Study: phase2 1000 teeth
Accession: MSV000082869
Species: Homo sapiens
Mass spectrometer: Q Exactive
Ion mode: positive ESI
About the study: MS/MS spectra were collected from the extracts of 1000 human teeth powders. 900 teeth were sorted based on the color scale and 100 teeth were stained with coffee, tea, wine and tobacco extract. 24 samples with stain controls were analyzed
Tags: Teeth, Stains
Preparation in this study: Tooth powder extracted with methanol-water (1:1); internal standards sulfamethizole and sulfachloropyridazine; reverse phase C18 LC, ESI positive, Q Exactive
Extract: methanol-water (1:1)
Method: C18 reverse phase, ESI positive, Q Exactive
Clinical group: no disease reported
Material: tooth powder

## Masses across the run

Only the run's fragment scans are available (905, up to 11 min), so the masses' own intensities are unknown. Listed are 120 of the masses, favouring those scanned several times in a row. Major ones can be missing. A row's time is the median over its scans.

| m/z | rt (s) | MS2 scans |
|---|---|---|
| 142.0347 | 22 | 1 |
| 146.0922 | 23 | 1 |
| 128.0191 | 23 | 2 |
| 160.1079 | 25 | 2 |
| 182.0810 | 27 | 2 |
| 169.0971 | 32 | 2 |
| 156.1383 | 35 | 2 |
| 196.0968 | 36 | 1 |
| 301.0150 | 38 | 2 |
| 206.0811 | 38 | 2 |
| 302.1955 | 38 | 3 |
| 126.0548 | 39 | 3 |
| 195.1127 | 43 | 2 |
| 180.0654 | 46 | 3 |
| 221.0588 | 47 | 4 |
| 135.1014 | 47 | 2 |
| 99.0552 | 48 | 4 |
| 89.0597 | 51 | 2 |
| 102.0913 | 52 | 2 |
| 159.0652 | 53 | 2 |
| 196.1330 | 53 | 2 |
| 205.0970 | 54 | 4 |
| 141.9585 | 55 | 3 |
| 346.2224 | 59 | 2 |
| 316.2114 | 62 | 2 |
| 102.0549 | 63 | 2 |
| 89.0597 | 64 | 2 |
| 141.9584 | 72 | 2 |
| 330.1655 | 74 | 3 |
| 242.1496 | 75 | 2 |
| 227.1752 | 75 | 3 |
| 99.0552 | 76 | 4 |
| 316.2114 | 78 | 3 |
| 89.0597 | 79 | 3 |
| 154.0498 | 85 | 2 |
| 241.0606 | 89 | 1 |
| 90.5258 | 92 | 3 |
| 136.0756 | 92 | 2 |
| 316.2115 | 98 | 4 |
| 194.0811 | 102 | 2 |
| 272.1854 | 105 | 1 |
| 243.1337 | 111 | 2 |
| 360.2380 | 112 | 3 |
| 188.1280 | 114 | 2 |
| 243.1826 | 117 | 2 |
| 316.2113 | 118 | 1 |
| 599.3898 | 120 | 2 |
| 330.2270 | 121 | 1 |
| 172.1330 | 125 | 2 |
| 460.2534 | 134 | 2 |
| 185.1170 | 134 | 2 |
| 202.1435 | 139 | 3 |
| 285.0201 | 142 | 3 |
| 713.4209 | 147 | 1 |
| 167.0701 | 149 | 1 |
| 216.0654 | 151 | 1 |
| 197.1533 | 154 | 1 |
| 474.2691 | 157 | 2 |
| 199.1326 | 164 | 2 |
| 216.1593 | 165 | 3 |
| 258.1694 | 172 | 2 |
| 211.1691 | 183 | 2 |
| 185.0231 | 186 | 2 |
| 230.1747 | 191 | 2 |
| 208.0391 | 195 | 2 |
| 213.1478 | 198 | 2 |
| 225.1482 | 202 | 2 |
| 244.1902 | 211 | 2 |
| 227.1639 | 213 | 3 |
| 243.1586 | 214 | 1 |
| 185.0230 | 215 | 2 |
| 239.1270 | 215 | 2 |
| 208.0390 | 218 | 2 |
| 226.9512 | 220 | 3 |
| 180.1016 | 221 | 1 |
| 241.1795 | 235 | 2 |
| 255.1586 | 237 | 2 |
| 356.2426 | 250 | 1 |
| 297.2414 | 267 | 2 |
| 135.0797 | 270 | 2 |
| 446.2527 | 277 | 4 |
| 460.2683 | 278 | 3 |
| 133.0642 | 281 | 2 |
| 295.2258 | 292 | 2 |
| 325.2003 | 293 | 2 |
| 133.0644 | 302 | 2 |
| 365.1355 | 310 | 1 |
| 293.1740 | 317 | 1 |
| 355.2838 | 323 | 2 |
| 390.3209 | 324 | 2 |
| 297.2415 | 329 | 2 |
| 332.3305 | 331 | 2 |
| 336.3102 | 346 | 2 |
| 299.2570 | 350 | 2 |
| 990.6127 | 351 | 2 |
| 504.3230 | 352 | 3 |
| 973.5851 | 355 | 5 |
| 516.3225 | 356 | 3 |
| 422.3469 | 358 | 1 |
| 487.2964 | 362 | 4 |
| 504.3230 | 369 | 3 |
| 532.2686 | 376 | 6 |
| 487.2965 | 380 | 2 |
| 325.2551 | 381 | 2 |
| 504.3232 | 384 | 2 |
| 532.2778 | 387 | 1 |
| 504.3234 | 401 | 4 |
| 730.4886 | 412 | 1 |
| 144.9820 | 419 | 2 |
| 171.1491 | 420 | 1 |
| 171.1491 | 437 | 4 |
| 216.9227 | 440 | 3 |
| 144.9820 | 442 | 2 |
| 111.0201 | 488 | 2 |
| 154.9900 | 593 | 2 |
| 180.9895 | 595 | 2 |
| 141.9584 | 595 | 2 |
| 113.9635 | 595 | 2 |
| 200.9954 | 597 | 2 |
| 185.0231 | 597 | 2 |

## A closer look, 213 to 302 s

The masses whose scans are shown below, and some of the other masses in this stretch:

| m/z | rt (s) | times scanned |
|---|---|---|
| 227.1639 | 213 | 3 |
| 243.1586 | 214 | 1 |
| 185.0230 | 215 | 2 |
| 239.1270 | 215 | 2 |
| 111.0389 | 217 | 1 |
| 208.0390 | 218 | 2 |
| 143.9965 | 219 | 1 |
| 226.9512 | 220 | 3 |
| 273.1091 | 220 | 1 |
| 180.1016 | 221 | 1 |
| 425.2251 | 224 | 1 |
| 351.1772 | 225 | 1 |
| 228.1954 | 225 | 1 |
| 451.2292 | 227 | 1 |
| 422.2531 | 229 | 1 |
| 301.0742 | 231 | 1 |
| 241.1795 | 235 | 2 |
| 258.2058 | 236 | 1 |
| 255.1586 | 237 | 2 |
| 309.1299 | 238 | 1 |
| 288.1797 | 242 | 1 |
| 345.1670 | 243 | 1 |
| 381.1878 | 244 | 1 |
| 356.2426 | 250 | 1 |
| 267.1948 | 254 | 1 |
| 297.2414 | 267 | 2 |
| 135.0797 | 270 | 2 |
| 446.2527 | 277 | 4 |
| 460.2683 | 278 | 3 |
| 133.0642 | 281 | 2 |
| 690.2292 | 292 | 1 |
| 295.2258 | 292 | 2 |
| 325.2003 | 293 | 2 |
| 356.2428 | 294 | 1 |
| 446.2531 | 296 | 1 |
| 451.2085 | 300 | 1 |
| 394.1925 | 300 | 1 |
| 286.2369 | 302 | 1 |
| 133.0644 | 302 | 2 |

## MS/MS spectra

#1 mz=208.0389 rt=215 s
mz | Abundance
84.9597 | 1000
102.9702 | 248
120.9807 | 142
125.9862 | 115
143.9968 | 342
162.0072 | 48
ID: Reads as calcium adduct ion (CaC7H10N3O2+).

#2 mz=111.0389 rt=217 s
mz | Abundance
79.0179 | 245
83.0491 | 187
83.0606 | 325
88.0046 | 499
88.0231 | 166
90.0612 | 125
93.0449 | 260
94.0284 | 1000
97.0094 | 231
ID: Not annotated.

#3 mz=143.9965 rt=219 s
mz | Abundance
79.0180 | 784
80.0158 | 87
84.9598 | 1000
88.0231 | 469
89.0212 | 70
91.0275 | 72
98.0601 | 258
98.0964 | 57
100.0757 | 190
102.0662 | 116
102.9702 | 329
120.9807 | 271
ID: Reads as calcium adduct ion (CaC3H6NO3+).

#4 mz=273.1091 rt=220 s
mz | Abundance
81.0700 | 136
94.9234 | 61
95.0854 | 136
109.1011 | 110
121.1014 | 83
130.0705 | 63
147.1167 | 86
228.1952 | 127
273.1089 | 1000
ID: Tentative composition C14H18NaO4+.
Peak assignments:
- 81.0700: C6H9+ (C8H9NaO4 lost)
- 95.0854: C7H11+ (C7H7NaO4 lost)
- 109.1011: C8H13+ (C6H5NaO4 lost)
- 121.1014: C9H13+ (C5H5NaO4 lost)
- 147.1167: C11H15+ (C3H3NaO4 lost)
- 273.1089: precursor
Ranked candidates for C14H18O4 [M+Na]+:
- 3-Methylbut-2-en-1-yl 3,4-dimethoxybenzoate, COc1ccc(C(=O)OCC=C(C)C)cc1OC, p=0.12
- none of these, p=0.88

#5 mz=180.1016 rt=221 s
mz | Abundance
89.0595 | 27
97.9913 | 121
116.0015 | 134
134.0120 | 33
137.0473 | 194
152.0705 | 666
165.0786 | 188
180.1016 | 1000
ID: [M+H]+ of C10H13NO2; best candidate, uncertain: ethyl 4-(methylamino)benzoate, CCOC(=O)c1ccc(NC)cc1. Likely class: Benzene and substituted derivatives.
Peak assignments:
- 137.0473: C7H7NO2+•
- 152.0705: C8H10NO2+ (C2H4 lost)
- 165.0786: C9H11NO2+•
- 180.1016: precursor
Ranked candidates for C10H13NO2 [M+H]+:
- ethyl 4-(methylamino)benzoate, CCOC(=O)c1ccc(NC)cc1, p=0.52
- none of these, p=0.48

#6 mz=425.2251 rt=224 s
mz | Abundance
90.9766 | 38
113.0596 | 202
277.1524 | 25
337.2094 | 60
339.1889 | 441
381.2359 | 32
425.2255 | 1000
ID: Ion C19H34N2NaO7+, likely [M+Na]+ of C19H34N2O7; structure open.
Peak assignments:
- 113.0596: C6H9O2+
- 277.1524: C13H22N2NaO3+ (C6H12O4 lost)
- 337.2094: C16H30N2NaO4+ (C3H4O3 lost)
- 339.1889: C15H28N2NaO5+ (C4H6O2 lost)
- 381.2359: C18H34N2NaO5+ (CO2 lost)
- 425.2255: precursor
Ranked candidates for C19H34N2O7 [M+Na]+:
- C=C(C)C(=O)OCCOC(=O)NCC(C)(C)CC(C)CCNC(=O)OCCO, p=0.11
- C=C(C)C(=O)OCCOC(=O)NCCC(C)CC(C)(C)CNC(=O)OCCO, p=0.09
- C=C(C)C(=O)OCCOC(=O)NCC(C)CC(C)(C)CCNC(=O)OCCO (in silico), p=0.07
- C=C(C)C(=O)OCCOC(=O)NCCC(C)(C)CC(C)CNC(=O)OCCO (in silico), p=0.06
- none of these, p=0.67

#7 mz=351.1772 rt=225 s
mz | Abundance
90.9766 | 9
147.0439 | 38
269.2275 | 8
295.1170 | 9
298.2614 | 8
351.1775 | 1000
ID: Ion C17H28NaO6+, likely [M+Na]+ of C17H28O6; structure open. Another ion of the same compound would help confirm this.
Peak assignments:
- 147.0439: C9H7O2+
- 351.1775: precursor

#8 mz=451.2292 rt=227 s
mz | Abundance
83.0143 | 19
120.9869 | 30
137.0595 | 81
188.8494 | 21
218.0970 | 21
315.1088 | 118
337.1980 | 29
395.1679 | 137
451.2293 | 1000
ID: Tentative composition C22H36NaO8+.
Peak assignments:
- 137.0595: C8H9O2+
- 315.1088: C14H19O8+ (C8H17Na lost)
- 337.1980: C17H30NaO5+ (C5H6O3 lost)
- 395.1679: C18H28NaO8+ (C4H8 lost)
- 451.2293: precursor

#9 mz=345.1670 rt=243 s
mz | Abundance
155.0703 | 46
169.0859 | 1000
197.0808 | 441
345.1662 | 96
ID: Ranked ion formulas (unconfirmed): C13H30O8P+, score 0.33; C18H26NaO5+, score 0.13.

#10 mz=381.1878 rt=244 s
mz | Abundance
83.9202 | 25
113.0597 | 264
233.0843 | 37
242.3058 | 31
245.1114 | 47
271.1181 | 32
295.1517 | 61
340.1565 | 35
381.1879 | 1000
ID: Tentative composition C18H30NaO7+.
Peak assignments:
- 113.0597: C6H9O2+
- 271.1181: C13H19O6+ (C5H11NaO lost)
- 295.1517: C14H24NaO5+ (C4H6O2 lost)
- 381.1879: precursor

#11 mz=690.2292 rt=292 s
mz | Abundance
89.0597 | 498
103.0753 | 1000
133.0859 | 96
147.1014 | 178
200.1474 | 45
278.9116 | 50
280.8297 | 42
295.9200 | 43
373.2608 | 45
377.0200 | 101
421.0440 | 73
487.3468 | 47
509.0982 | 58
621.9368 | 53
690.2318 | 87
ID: Small ions: 147.1014 C7H15O3+, 133.0859 C6H13O3+, 103.0753 C5H11O2+, 89.0597 C4H9O2+. Commonly read as 89.0597 (polyethylene glycol unit), though other structures fit.

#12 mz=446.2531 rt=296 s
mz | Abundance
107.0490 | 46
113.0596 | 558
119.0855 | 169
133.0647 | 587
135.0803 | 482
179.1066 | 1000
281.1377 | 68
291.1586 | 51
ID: [M+NH4]+ of C25H32O6; best candidate, uncertain: C=C(C)C(=O)OCCOCCOc1ccc(C(C)(C)c2ccc(OCCO)cc2)cc1. Likely class: Benzene and substituted derivatives.
Peak assignments:
- 107.0490: C7H7O+
- 113.0596: C6H9O2+
- 119.0855: C9H11+
- 133.0647: C9H9O+
- 135.0803: C9H11O+
- 179.1066: C11H15O2+
- 281.1377: C15H21O5+ (C10H15NO lost)
- 291.1586: C17H23O4+ (C8H13NO2 lost)
Ranked candidates for C25H32O6 [M+NH4]+:
- C=C(C)C(=O)OCCOCCOc1ccc(C(C)(C)c2ccc(OCCO)cc2)cc1, p=0.66
- none of these, p=0.34

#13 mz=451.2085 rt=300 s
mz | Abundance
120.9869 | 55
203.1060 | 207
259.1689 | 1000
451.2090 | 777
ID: Comes out with scan 12, and the two masses fit one molecule, C25H32O6, as [M+NH4]+ there and [M+Na]+ here. So this ion is probably C25H32NaO6+.
Peak assignments:
- 203.1060: C13H15O2+
- 259.1689: C17H23O2+ (C8H9NaO4 lost)
- 451.2090: precursor

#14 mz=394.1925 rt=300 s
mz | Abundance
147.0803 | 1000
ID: Ranked ion formulas (unconfirmed): C25H29ClNO+, score 0.26.

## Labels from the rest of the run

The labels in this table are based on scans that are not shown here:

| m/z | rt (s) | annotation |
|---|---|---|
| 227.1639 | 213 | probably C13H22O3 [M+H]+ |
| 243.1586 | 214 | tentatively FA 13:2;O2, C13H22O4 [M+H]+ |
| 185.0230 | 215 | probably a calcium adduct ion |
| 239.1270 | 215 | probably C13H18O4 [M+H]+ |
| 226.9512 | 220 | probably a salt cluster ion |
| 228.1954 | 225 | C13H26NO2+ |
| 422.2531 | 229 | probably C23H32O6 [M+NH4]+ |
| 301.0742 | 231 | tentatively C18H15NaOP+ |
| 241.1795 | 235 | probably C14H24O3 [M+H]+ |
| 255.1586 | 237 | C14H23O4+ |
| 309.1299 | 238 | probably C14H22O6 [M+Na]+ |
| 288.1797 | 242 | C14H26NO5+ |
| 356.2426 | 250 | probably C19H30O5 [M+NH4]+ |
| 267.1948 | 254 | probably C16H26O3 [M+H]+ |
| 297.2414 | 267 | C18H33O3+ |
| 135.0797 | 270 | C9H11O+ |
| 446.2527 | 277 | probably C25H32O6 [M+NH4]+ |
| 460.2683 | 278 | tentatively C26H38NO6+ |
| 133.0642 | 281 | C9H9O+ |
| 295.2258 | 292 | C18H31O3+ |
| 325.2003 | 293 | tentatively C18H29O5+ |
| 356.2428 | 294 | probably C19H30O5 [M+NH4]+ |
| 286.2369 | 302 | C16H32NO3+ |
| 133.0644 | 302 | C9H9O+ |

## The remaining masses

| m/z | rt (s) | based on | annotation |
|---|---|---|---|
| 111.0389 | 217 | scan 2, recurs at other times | unassigned (perhaps background, or a peak's tail) |
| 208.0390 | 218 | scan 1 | probably a calcium adduct ion |
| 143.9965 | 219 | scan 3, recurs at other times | probably a calcium adduct ion (perhaps background, or a peak's tail) |
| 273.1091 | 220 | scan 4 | tentatively C14H18NaO4+ |
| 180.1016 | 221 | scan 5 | tentatively ethyl 4-(methylamino)benzoate, C10H13NO2 [M+H]+ |
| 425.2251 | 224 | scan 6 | probably C19H34N2O7 [M+Na]+ |
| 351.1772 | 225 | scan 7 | probably C17H28O6 [M+Na]+ |
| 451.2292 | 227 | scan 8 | tentatively C22H36NaO8+ |
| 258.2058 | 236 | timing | probably [M+NH4]+ of the molecule that gives 241.1795 (C14H24O3) |
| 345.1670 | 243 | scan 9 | unassigned |
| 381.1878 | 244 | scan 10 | tentatively C18H30NaO7+ |
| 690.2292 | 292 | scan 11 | unassigned |
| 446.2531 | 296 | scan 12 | tentatively C=C(C)C(=O)OCCOCCOc1ccc(C(C)(C)c2ccc(OCCO)cc2)cc1, C25H32O6 [M+NH4]+ |
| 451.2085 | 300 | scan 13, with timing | probably [M+Na]+ of the molecule that gives 446.2531 (C25H32O6) |
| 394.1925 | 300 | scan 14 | unassigned |

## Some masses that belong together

- At 235 s, 2 masses probably come from one molecule, C14H24O3: 241.1795 [M+H]+ and 258.2058 [M+NH4]+.
- At 296 s, 2 masses probably come from one molecule, tentatively C=C(C)C(=O)OCCOCCOc1ccc(C(C)(C)c2ccc(OCCO)cc2)cc1 (C25H32O6): 446.2531 [M+NH4]+ and 451.2085 [M+Na]+.